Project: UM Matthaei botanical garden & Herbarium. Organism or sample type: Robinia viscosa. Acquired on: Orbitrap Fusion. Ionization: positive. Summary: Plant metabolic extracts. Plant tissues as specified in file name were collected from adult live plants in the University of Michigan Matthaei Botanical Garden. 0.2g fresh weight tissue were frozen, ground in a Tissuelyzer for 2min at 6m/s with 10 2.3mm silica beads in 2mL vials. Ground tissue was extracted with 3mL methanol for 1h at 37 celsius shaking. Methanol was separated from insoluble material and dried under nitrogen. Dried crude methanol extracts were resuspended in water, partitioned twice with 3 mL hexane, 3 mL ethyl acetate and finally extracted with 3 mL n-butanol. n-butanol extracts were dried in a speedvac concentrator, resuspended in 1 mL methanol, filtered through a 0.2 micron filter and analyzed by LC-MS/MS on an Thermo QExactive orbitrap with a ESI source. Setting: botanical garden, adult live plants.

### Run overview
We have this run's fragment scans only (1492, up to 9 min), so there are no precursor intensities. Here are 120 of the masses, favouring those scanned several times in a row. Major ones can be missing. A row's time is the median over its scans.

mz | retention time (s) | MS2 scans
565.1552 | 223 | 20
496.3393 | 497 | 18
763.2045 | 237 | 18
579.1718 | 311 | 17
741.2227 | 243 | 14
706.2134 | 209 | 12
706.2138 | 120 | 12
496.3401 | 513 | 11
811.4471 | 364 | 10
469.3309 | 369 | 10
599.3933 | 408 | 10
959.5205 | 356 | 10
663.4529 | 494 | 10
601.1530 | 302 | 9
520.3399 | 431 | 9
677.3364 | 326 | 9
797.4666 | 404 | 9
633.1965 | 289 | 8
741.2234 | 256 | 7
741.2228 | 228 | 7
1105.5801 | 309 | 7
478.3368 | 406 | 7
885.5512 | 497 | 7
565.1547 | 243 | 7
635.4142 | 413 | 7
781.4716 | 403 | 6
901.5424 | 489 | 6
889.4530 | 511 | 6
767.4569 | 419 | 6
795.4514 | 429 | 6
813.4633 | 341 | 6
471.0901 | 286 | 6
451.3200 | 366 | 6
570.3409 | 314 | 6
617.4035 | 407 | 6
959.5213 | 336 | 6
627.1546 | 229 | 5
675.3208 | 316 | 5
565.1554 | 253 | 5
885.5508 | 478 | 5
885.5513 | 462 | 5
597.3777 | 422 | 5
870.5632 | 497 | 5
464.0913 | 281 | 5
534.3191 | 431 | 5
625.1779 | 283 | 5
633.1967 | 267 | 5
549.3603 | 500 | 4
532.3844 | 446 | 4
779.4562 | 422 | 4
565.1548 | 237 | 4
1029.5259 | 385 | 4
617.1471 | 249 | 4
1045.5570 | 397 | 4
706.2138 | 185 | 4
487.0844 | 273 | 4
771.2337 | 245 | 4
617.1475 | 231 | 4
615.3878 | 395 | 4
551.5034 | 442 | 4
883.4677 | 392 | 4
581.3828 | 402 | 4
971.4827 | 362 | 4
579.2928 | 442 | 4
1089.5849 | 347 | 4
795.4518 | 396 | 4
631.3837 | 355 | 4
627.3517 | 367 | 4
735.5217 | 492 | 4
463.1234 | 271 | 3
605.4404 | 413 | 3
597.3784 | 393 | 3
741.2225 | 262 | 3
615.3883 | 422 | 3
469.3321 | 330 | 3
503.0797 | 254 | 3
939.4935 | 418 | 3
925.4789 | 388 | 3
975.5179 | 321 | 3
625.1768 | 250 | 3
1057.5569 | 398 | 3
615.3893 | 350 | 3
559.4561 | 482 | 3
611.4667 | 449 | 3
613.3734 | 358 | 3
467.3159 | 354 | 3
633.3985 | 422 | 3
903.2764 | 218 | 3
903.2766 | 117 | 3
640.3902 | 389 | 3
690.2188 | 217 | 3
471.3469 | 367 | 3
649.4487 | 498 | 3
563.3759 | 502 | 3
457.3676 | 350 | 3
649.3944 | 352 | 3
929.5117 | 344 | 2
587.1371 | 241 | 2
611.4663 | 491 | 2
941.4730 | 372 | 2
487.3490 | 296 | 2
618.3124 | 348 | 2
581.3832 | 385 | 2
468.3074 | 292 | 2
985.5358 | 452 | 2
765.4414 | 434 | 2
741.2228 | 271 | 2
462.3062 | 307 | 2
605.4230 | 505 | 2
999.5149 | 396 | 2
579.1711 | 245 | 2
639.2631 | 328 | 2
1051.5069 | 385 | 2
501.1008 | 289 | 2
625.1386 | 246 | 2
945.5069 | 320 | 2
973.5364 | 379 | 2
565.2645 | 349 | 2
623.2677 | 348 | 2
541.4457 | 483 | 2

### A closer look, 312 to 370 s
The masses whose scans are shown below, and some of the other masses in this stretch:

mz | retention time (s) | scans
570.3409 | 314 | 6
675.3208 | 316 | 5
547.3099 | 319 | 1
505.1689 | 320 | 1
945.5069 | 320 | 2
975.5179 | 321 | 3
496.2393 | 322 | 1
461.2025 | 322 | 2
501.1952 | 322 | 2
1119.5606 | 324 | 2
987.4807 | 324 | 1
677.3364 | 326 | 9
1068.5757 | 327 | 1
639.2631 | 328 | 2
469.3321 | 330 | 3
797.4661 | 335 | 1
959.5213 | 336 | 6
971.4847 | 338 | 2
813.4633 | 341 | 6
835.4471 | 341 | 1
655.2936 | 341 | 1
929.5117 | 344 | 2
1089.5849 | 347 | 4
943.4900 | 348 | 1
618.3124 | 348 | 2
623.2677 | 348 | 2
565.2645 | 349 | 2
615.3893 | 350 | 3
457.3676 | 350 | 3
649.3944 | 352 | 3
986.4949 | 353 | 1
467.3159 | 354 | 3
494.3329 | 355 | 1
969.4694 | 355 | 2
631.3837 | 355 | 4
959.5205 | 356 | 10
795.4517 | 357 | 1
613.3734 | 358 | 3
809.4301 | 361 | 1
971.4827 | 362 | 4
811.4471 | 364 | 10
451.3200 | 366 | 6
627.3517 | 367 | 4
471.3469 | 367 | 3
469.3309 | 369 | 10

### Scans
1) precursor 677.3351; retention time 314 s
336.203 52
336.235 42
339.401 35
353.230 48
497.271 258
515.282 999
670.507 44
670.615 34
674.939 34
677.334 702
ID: Neutral losses: C6H10O5 to 515.282, C6H12O6 to 497.271.

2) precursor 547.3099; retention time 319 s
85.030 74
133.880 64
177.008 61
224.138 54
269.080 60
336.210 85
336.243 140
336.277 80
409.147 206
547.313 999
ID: Best ion formula, uncertain: C27H47O11+. This ion alone may not settle the call.

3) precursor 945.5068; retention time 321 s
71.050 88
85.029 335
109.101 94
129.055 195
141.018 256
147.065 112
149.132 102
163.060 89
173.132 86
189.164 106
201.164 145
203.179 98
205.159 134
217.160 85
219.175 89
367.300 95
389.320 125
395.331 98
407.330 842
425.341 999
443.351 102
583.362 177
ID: Ion C47H77O19+, likely [M+H]+ of C47H76O19; structure open. Confidence 0.99.
Peaks: 583.362 = C35H51O7+; 443.351 = C29H47O3+; 425.341 = C29H45O2+; 407.330 = C29H43O+; 395.331 = C28H43O+; 389.320 = C29H41+; 367.300 = C26H39O+; 219.175 = C15H23O+; 217.160 = C15H21O+; 205.159 = C14H21O+; 203.179 = C15H23+; 201.164 = C15H21+; 189.164 = C14H21+; 173.132 = C13H17+; 163.060 = C6H11O5+; 149.132 = C11H17+; 147.065 = C6H11O4+; 141.018 = C6H5O4+; 129.055 = C6H9O3+; 109.101 = C8H13+; 85.029 = C4H5O2+; 71.050 = C4H7O+

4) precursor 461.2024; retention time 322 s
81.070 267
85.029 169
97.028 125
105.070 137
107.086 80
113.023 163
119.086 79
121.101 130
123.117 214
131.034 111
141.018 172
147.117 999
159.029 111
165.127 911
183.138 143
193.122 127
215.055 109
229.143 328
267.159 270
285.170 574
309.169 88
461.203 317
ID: Best ion formula, uncertain: C21H33O11+. Confidence 0.78.
Peaks: 461.203 = C21H33O11+ precursor; 309.169 = C17H25O5+; 285.170 = C15H25O5+; 267.159 = C15H23O4+; 229.143 = C12H21O4+; 215.055 = C9H11O6+; 193.122 = C12H17O2+; 183.138 = C11H19O2+; 165.127 = C11H17O+; 159.029 = C6H7O5+; 147.117 = C11H15+; 141.018 = C6H5O4+; 131.034 = C5H7O4+; 123.117 = C9H15+; 121.101 = C9H13+; 119.086 = C9H11+; 113.023 = C5H5O3+; 107.086 = C8H11+; 105.070 = C8H9+; 97.028 = C5H5O2+; 85.029 = C4H5O2+; 81.070 = C6H9+

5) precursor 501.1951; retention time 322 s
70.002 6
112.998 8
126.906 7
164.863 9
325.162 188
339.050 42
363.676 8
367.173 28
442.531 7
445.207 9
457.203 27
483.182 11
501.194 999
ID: Ion C21H34NaO12+, likely [M+Na]+ of C21H34O12; structure open. This ion alone may not settle the call. Confidence 0.88.
Peaks: 501.194 = C21H34NaO12+ precursor; 483.182 = C21H32NaO11+ (loss of H2O); 457.203 = C20H34NaO10+ (loss of CO2); 367.173 = C17H28NaO7+; 325.162 = C15H26NaO6+

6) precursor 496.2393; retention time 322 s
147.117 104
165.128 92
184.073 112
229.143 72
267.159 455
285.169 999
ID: Elutes with scan 5, and the two masses fit one molecule, C21H34O12, as [M+Na]+ there and [M+NH4]+ here. The ion is then C21H38NO12+.
Peaks: 285.169 = C15H25O5+; 267.159 = C15H23O4+; 229.143 = C12H21O4+; 165.128 = C11H17O+; 147.117 = C11H15+

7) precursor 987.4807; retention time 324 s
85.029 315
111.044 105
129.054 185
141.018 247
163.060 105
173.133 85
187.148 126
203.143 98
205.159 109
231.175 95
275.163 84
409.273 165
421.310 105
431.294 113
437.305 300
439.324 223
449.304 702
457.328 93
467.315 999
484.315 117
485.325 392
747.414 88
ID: Ion C48H75O21+, likely [M+H]+ of C48H74O21; structure open. Confidence 0.92.
Peaks: 747.414 = C37H63O15+; 485.325 = C30H45O5+; 484.315 = C37H40+•; 467.315 = C30H43O4+; 449.304 = C30H41O3+; 437.305 = C29H41O3+; 431.294 = C30H39O2+; 421.310 = C29H41O2+; 409.273 = C27H37O3+; 275.163 = C17H23O3+; 231.175 = C16H23O+; 205.159 = C14H21O+; 203.143 = C14H19O+; 187.148 = C14H19+; 173.133 = C13H17+; 163.060 = C6H11O5+; 141.018 = C6H5O4+; 129.054 = C6H9O3+; 111.044 = C6H7O2+; 85.029 = C4H5O2+

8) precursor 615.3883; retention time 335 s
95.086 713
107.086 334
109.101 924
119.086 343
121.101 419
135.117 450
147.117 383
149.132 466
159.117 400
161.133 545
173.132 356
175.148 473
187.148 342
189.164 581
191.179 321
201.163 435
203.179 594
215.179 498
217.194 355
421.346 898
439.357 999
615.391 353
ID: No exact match. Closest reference: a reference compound, CC(=O)OCC1(C)C(OC(C)=O)CCC2(C)CC3CCC4C(=CC(=O)C5C(C)(C)C(OC(C)=O)CCC45C)CC3(C)CC21 ([M+H]+ 599.3942), shifted by +15.9949 (+O). Likely C36H54O8, observed as [M+H]+. Suggests an extra oxygen (hydroxylated or oxidized form). The formula is firmer than the structure.
Peaks: 615.391 = C36H55O8+ precursor; 439.357 = C30H47O2+; 421.346 = C30H45O+; 217.194 = C16H25+; 215.179 = C16H23+; 203.179 = C15H23+; 201.163 = C15H21+; 191.179 = C14H23+; 189.164 = C14H21+; 187.148 = C14H19+; 175.148 = C13H19+; 173.132 = C13H17+; 161.133 = C12H17+; 159.117 = C12H15+; 149.132 = C11H17+; 147.117 = C11H15+; 135.117 = C10H15+; 121.101 = C9H13+; 119.086 = C9H11+; 109.101 = C8H13+; 107.086 = C8H11+; 95.086 = C7H11+

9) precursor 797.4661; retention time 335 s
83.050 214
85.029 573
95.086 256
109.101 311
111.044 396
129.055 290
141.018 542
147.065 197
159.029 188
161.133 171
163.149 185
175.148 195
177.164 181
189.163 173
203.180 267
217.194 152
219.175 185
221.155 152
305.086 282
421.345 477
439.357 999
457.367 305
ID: Ion C42H69O14+, likely [M+H]+ of C42H68O14; structure open. Confidence 0.95.
Peaks: 457.367 = C30H49O3+; 439.357 = C30H47O2+; 421.345 = C30H45O+; 305.086 = C12H17O9+; 221.155 = C14H21O2+; 219.175 = C15H23O+; 217.194 = C16H25+; 203.180 = C15H23+; 189.163 = C14H21+; 177.164 = C13H21+; 175.148 = C13H19+; 163.149 = C12H19+; 161.133 = C12H17+; 159.029 = C6H7O5+; 147.065 = C6H11O4+; 141.018 = C6H5O4+; 129.055 = C6H9O3+; 111.044 = C6H7O2+; 109.101 = C8H13+; 95.086 = C7H11+; 85.029 = C4H5O2+; 83.050 = C5H7O+

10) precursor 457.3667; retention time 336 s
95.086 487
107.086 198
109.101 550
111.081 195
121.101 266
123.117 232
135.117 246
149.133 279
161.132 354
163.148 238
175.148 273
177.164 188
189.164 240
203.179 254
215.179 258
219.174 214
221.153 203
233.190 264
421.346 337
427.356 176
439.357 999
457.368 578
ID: Ion formula C30H49O3+; adduct and structure open. Confidence 1.00.
Peaks: 457.368 = C30H49O3+ precursor; 439.357 = C30H47O2+ (loss of H2O); 427.356 = C29H47O2+ (loss of CH2O); 421.346 = C30H45O+ (loss of 2 H2O); 233.190 = C16H25O+; 221.153 = C14H21O2+; 219.174 = C15H23O+; 215.179 = C16H23+; 203.179 = C15H23+; 189.164 = C14H21+; 177.164 = C13H21+; 175.148 = C13H19+; 163.148 = C12H19+; 161.132 = C12H17+; 149.133 = C11H17+; 135.117 = C10H15+; 123.117 = C9H15+; 121.101 = C9H13+; 111.081 = C7H11O+; 109.101 = C8H13+; 107.086 = C8H11+; 95.086 = C7H11+

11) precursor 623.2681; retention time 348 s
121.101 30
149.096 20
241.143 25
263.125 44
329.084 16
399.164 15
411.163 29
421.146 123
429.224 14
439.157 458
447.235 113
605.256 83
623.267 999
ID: Ion C29H44NaO13+, likely [M+Na]+ of C29H44O13; structure open. Confidence 0.97.
Peaks: 623.267 = C29H44NaO13+ precursor; 605.256 = C29H42NaO12+ (loss of H2O); 447.235 = C23H36NaO7+; 439.157 = C19H28NaO10+; 421.146 = C19H26NaO9+; 411.163 = C18H28NaO9+; 263.125 = C13H20NaO4+; 241.143 = C13H21O4+; 149.096 = C10H13O+; 121.101 = C9H13+

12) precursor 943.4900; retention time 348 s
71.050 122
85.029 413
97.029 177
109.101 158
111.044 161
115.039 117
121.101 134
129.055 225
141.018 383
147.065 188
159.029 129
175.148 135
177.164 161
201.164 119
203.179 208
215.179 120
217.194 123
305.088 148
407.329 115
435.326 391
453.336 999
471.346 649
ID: Ion C47H75O19+, likely [M+H]+ of C47H74O19; structure open. Confidence 0.97.
Peaks: 471.346 = C30H47O4+; 453.336 = C30H45O3+; 435.326 = C30H43O2+; 407.329 = C29H43O+; 305.088 = C12H17O9+; 217.194 = C16H25+; 215.179 = C16H23+; 203.179 = C15H23+; 201.164 = C15H21+; 177.164 = C13H21+; 175.148 = C13H19+; 159.029 = C6H7O5+; 147.065 = C6H11O4+; 141.018 = C6H5O4+; 129.055 = C6H9O3+; 121.101 = C9H13+; 115.039 = C5H7O3+; 111.044 = C6H7O2+; 109.101 = C8H13+; 97.029 = C5H5O2+; 85.029 = C4H5O2+; 71.050 = C4H7O+

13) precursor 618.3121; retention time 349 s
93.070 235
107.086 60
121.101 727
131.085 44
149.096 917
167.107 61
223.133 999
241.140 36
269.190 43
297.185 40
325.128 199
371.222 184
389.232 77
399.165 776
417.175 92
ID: Appears at about the same time as scan 11, and together they fit one molecule, C29H44O13, as [M+Na]+ there and [M+NH4]+ here. So this ion is probably C29H48NO13+.
Peaks: 417.175 = C19H29O10+; 399.165 = C19H27O9+; 389.232 = C23H33O5+; 325.128 = C16H21O7+; 269.190 = C19H25O+; 223.133 = C13H19O3+; 167.107 = C10H15O2+; 149.096 = C10H13O+; 131.085 = C10H11+; 121.101 = C9H13+; 107.086 = C8H11+; 93.070 = C7H9+

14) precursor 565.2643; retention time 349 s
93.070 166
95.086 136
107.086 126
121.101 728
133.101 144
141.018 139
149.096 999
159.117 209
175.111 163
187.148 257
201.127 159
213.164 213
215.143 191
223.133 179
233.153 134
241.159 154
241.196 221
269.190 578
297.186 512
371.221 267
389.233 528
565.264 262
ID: Ion formula C29H41O11+; adduct and structure open. Confidence 0.91.
Peaks: 565.264 = C29H41O11+ precursor; 389.233 = C23H33O5+; 371.221 = C23H31O4+; 297.186 = C20H25O2+; 269.190 = C19H25O+; 241.196 = C18H25+; 241.159 = C17H21O+; 233.153 = C15H21O2+; 223.133 = C13H19O3+; 215.143 = C15H19O+; 213.164 = C16H21+; 201.127 = C14H17O+; 187.148 = C14H19+; 175.111 = C12H15O+; 159.117 = C12H15+; 149.096 = C10H13O+; 141.018 = C6H5O4+; 133.101 = C10H13+; 121.101 = C9H13+; 107.086 = C8H11+; 95.086 = C7H11+; 93.070 = C7H9+

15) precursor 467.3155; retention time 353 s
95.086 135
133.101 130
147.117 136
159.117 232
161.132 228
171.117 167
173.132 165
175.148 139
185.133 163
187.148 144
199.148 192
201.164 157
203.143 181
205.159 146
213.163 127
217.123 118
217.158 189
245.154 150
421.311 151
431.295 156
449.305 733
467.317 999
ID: Ion formula C30H43O4+; adduct and structure open. Confidence 1.00.
Peaks: 467.317 = C30H43O4+ precursor; 449.305 = C30H41O3+ (loss of H2O); 431.295 = C30H39O2+ (loss of 2 H2O); 421.311 = C29H41O2+ (loss of CH2O2); 245.154 = C16H21O2+; 217.158 = C15H21O+; 217.123 = C14H17O2+; 213.163 = C16H21+; 205.159 = C14H21O+; 203.143 = C14H19O+; 201.164 = C15H21+; 199.148 = C15H19+; 187.148 = C14H19+; 185.133 = C14H17+; 175.148 = C13H19+; 173.132 = C13H17+; 171.117 = C13H15+; 161.132 = C12H17+; 159.117 = C12H15+; 147.117 = C11H15+; 133.101 = C10H13+; 95.086 = C7H11+

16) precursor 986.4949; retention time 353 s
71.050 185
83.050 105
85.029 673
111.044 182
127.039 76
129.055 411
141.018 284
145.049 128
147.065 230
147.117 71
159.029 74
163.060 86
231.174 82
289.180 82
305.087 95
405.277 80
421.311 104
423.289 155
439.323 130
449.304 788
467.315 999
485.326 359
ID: Ion C48H76NO20+, likely [M+NH4]+ of C48H72O20; structure open. Confidence 1.00.
Peaks: 485.326 = C30H45O5+; 467.315 = C30H43O4+; 449.304 = C30H41O3+; 423.289 = C28H39O3+; 421.311 = C29H41O2+; 305.087 = C12H17O9+; 289.180 = C18H25O3+; 231.174 = C16H23O+; 163.060 = C6H11O5+; 159.029 = C6H7O5+; 147.117 = C11H15+; 147.065 = C6H11O4+; 145.049 = C6H9O4+; 141.018 = C6H5O4+; 129.055 = C6H9O3+; 127.039 = C6H7O3+; 111.044 = C6H7O2+; 85.029 = C4H5O2+; 83.050 = C5H7O+; 71.050 = C4H7O+

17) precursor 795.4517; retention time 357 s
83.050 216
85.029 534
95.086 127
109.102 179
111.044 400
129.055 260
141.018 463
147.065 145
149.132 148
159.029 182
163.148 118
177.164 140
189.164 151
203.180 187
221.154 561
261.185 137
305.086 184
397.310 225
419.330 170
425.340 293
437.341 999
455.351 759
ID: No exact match. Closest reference: alpha-Hederin, CC1OC(OC2C(OC3CCC4(C)C(CCC5(C)C4CC=C4C6CC(C)(C)CCC6(C(=O)O)CCC45C)C3(C)CO)OCC(O)C2O)C(O)C(O)C1O ([M+H]+ 751.4627), shifted by +43.9898 (+CO2). Likely C42H66O14, observed as [M+H]+. The formula is firmer than the structure.
Peaks: 455.351 = C30H47O3+; 437.341 = C30H45O2+; 221.154 = C14H21O2+; 203.180 = C15H23+; 189.164 = C14H21+; 177.164 = C13H21+; 163.148 = C12H19+; 159.029 = C6H7O5+; 149.132 = C11H17+; 147.065 = C6H11O4+; 141.018 = C6H5O4+; 129.055 = C6H9O3+; 111.044 = C6H7O2+; 109.102 = C8H13+; 95.086 = C7H11+; 85.029 = C4H5O2+; 83.050 = C5H7O+

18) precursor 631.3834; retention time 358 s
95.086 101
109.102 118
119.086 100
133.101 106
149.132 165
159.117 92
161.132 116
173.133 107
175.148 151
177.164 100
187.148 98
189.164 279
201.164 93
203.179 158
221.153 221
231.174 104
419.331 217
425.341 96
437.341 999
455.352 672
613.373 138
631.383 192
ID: Ion formula C36H55O9+; adduct and structure open. Confidence 1.00.
Peaks: 631.383 = C36H55O9+ precursor; 613.373 = C36H53O8+ (loss of H2O); 455.352 = C30H47O3+; 437.341 = C30H45O2+; 425.341 = C29H45O2+; 419.331 = C30H43O+; 231.174 = C16H23O+; 221.153 = C14H21O2+; 203.179 = C15H23+; 201.164 = C15H21+; 189.164 = C14H21+; 187.148 = C14H19+; 177.164 = C13H21+; 175.148 = C13H19+; 173.133 = C13H17+; 161.132 = C12H17+; 159.117 = C12H15+; 149.132 = C11H17+; 133.101 = C10H13+; 119.086 = C9H11+; 109.102 = C8H13+; 95.086 = C7H11+

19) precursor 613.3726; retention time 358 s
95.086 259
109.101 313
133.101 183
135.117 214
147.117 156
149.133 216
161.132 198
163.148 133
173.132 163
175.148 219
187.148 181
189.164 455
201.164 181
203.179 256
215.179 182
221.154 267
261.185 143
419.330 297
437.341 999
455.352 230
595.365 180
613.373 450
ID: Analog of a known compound (CC(=O)OCC1(C)C(OC(C)=O)CCC2(C)CC3CCC4=C(CC(=O)C5C4(C)CCC(OC(C)=O)C5(C)C)CC3(C)CC21); mass difference +13.9793, +O -H2. Formula C36H52O8, [M+H]+. Likely change: CH2 oxidized to a carbonyl. Treat the relationship as a lead only.
Peaks: 613.373 = C36H53O8+ precursor; 595.365 = C36H51O7+ (loss of H2O); 437.341 = C30H45O2+; 419.330 = C30H43O+; 261.185 = C17H25O2+; 215.179 = C16H23+; 203.179 = C15H23+; 201.164 = C15H21+; 189.164 = C14H21+; 187.148 = C14H19+; 175.148 = C13H19+; 173.132 = C13H17+; 163.148 = C12H19+; 161.132 = C12H17+; 149.133 = C11H17+; 147.117 = C11H15+; 135.117 = C10H15+; 133.101 = C10H13+; 109.101 = C8H13+; 95.086 = C7H11+

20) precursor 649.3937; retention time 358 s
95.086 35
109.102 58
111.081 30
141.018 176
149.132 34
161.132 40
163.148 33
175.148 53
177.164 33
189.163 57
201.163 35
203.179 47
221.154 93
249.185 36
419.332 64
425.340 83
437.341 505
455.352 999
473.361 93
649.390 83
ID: Ion C36H57O10+, likely [M+H]+ of C36H56O10; structure open. Confidence 0.91.
Peaks: 649.390 = C36H57O10+ precursor; 473.361 = C30H49O4+; 455.352 = C30H47O3+; 437.341 = C30H45O2+; 425.340 = C29H45O2+; 419.332 = C30H43O+; 221.154 = C14H21O2+; 203.179 = C15H23+; 189.163 = C14H21+; 175.148 = C13H19+; 161.132 = C12H17+; 141.018 = C6H5O4+; 109.102 = C8H13+

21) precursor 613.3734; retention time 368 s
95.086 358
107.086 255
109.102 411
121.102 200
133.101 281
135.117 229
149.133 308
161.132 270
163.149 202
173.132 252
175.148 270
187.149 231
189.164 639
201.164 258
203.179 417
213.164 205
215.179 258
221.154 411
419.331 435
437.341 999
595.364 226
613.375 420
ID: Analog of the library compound (CC(=O)OCC1(C)C(OC(C)=O)CCC2(C)CC3CCC4C(=CC(=O)C5C(C)(C)C(OC(C)=O)CCC45C)CC3(C)CC21); mass difference +13.9793, +O -H2. Likely C36H52O8, observed as [M+H]+. The scaffold is a hypothesis.
Peaks: 613.375 = C36H53O8+ precursor; 595.364 = C36H51O7+ (loss of H2O); 437.341 = C30H45O2+; 419.331 = C30H43O+; 215.179 = C16H23+; 213.164 = C16H21+; 203.179 = C15H23+; 201.164 = C15H21+; 189.164 = C14H21+; 187.149 = C14H19+; 175.148 = C13H19+; 173.132 = C13H17+; 163.149 = C12H19+; 161.132 = C12H17+; 149.133 = C11H17+; 135.117 = C10H15+; 133.101 = C10H13+; 121.102 = C9H13+; 109.102 = C8H13+; 107.086 = C8H11+; 95.086 = C7H11+

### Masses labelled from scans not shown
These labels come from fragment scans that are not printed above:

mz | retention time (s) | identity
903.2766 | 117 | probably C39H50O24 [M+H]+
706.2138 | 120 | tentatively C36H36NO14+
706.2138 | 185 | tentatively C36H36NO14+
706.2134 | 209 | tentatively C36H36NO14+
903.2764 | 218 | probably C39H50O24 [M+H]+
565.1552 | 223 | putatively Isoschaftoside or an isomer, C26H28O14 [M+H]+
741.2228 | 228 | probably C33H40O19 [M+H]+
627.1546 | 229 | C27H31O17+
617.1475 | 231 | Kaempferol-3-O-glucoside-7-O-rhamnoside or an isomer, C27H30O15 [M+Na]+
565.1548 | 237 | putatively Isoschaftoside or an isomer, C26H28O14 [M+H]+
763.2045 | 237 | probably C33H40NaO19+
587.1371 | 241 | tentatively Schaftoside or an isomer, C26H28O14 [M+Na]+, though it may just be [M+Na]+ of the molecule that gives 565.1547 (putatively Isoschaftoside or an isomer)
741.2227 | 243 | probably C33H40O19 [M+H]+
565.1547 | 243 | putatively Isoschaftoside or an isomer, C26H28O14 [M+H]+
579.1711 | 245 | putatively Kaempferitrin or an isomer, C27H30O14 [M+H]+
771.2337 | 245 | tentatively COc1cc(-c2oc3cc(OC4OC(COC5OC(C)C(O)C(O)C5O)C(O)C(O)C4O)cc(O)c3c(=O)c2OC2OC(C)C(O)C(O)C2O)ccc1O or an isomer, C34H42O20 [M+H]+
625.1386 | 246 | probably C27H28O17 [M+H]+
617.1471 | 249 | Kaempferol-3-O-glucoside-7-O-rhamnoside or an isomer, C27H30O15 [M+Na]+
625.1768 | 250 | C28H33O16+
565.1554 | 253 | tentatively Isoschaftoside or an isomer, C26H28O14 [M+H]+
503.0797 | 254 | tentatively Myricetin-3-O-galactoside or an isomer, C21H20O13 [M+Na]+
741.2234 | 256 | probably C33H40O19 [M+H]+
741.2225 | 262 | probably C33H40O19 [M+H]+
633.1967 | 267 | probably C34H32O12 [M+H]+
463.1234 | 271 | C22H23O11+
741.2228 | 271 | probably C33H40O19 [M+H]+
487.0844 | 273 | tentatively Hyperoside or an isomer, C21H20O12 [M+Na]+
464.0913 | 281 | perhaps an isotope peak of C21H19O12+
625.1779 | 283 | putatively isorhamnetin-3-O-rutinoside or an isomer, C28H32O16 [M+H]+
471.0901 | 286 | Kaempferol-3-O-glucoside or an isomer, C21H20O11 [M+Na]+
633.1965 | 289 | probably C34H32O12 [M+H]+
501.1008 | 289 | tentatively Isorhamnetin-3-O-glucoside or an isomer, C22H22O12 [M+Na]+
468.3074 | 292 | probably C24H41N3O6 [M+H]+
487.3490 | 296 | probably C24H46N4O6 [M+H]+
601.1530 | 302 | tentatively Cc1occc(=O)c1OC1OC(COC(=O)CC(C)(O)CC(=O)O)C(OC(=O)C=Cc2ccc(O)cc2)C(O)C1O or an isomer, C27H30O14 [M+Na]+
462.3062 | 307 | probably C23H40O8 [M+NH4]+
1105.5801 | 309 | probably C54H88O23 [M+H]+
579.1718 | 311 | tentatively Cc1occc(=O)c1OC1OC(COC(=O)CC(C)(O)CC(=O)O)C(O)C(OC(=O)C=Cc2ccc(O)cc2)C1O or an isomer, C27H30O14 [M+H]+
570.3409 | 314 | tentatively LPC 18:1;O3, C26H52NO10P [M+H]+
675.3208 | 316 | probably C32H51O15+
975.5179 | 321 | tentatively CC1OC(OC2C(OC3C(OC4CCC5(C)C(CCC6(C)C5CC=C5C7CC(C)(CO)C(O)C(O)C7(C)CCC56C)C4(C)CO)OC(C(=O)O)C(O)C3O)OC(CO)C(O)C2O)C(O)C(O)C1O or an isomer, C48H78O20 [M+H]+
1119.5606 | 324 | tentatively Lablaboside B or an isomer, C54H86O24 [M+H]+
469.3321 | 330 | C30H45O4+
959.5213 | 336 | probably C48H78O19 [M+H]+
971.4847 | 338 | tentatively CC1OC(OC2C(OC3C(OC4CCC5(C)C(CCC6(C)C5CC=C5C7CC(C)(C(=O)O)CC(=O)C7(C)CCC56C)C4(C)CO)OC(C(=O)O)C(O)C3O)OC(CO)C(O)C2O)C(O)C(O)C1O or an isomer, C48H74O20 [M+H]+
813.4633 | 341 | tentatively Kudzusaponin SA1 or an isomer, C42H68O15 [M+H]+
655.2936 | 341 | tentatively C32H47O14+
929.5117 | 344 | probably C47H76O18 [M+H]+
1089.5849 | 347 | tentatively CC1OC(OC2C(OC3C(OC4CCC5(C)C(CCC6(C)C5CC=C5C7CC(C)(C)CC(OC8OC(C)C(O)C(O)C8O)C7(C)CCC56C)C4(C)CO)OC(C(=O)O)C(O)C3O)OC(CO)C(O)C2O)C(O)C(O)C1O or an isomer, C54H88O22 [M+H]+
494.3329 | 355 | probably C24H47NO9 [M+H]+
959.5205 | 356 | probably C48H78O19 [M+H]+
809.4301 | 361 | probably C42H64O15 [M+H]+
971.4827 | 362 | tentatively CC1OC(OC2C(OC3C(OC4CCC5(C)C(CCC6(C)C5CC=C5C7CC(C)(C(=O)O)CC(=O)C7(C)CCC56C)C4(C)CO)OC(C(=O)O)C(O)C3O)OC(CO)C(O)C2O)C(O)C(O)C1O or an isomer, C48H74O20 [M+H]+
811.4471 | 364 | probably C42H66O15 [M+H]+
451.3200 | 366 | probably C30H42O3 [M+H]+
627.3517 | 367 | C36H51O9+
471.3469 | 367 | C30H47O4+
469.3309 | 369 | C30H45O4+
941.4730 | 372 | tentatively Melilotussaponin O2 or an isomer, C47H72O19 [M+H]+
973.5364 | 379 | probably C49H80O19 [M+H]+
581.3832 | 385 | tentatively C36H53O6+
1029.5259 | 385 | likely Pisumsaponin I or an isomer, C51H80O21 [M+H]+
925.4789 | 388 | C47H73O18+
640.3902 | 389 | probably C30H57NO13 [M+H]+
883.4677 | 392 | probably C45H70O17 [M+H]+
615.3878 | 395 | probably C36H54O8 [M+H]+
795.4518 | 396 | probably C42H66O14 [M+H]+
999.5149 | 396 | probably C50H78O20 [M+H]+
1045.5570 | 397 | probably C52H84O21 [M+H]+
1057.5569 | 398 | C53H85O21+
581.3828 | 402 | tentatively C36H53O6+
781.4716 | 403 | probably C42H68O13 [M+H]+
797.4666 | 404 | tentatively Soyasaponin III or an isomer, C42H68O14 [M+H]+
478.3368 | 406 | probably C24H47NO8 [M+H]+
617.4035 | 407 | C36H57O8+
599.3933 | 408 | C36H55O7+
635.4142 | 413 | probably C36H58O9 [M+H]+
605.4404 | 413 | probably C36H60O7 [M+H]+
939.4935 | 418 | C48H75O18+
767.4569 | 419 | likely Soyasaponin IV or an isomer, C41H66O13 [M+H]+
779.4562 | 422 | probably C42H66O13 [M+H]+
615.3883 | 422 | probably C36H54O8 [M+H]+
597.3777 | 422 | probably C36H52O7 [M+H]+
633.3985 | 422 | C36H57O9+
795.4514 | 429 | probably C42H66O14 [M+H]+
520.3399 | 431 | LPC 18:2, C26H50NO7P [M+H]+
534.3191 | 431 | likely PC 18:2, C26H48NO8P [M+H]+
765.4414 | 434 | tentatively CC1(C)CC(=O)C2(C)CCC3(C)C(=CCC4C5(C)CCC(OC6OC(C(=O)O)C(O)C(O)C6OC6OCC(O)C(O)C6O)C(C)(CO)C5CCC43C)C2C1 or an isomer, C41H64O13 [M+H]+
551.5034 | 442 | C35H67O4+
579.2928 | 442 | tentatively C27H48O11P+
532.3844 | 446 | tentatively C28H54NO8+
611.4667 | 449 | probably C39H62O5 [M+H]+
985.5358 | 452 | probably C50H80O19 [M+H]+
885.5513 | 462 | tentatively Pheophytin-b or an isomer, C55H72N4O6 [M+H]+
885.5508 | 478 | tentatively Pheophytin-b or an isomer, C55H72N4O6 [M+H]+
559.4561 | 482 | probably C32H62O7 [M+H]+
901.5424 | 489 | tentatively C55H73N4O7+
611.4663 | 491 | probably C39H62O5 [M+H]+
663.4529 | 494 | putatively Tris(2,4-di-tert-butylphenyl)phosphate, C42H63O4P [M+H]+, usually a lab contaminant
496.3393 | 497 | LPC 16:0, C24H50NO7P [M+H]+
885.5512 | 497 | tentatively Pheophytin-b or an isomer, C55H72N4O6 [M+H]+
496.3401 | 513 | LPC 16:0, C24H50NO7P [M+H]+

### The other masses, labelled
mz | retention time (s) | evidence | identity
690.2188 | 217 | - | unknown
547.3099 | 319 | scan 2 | tentatively C27H47O11+
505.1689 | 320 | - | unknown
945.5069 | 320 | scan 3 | probably C47H76O19 [M+H]+
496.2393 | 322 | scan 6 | probably C21H34O12 [M+NH4]+
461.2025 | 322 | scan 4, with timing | probably [M+H-H2O]+ of the molecule that gives 496.2393 (C21H34O12)
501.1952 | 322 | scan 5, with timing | probably [M+Na]+ of the molecule that gives 496.2393 (C21H34O12)
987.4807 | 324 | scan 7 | probably C48H74O21 [M+H]+
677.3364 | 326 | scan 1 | unknown
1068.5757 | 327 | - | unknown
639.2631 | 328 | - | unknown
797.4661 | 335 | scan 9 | probably C42H68O14 [M+H]+
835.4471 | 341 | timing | probably [M+Na]+ of the molecule that gives 813.4633 (tentatively Kudzusaponin SA1 or an isomer)
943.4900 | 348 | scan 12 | probably C47H74O19 [M+H]+
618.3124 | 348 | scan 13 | probably C29H44O13 [M+NH4]+
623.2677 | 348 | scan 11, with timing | probably [M+Na]+ of the molecule that gives 618.3124 (C29H44O13)
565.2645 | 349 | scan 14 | C29H41O11+
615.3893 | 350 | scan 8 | probably C36H54O8 [M+H]+
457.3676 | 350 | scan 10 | C30H49O3+
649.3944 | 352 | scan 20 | probably C36H56O10 [M+H]+
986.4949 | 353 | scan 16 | probably C48H72O20 [M+NH4]+
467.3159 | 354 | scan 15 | C30H43O4+
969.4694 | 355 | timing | probably [M+H]+ of the molecule that gives 986.4949 (C48H72O20)
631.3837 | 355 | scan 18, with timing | probably [M+H-H2O]+ of the molecule that gives 649.3944 (C36H56O10)
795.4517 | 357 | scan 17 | probably C42H66O14 [M+H]+
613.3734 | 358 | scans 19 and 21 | probably C36H52O8 [M+H]+
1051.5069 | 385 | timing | probably [M+Na]+ of the molecule that gives 1029.5259 (likely Pisumsaponin I or an isomer)
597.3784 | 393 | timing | probably [M+H-H2O]+ of the molecule that gives 615.3878 (C36H54O8)
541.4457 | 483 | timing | probably [M+H-H2O]+ of the molecule that gives 559.4561 (C32H62O7)
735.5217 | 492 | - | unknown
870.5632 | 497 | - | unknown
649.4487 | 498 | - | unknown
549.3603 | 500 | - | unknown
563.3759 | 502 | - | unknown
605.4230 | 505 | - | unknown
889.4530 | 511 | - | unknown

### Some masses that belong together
- At 322 s, 3 masses probably come from one molecule, C21H34O12: 496.2393 [M+NH4]+, 501.1952 [M+Na]+ and 461.2025 [M+H-H2O]+.
- At 341 s, 2 masses probably come from one molecule, tentatively Kudzusaponin SA1 or an isomer (C42H68O15): 813.4633 [M+H]+ and 835.4471 [M+Na]+.
- At 348 s, 2 masses probably come from one molecule, C29H44O13: 618.3124 [M+NH4]+ and 623.2677 [M+Na]+.
- At 352 s, 2 masses probably come from one molecule, C36H56O10: 649.3944 [M+H]+ and 631.3837 [M+H-H2O]+.
- At 353 s, 2 masses probably come from one molecule, C48H72O20: 986.4949 [M+NH4]+ and 969.4694 [M+H]+.
- At 385 s, 2 masses probably come from one molecule, likely Pisumsaponin I or an isomer (C51H80O21): 1029.5259 [M+H]+ and 1051.5069 [M+Na]+.
- At 395 s, 2 masses probably come from one molecule, C36H54O8: 615.3878 [M+H]+ and 597.3784 [M+H-H2O]+.
- At 482 s, 2 masses probably come from one molecule, C32H62O7: 559.4561 [M+H]+ and 541.4457 [M+H-H2O]+.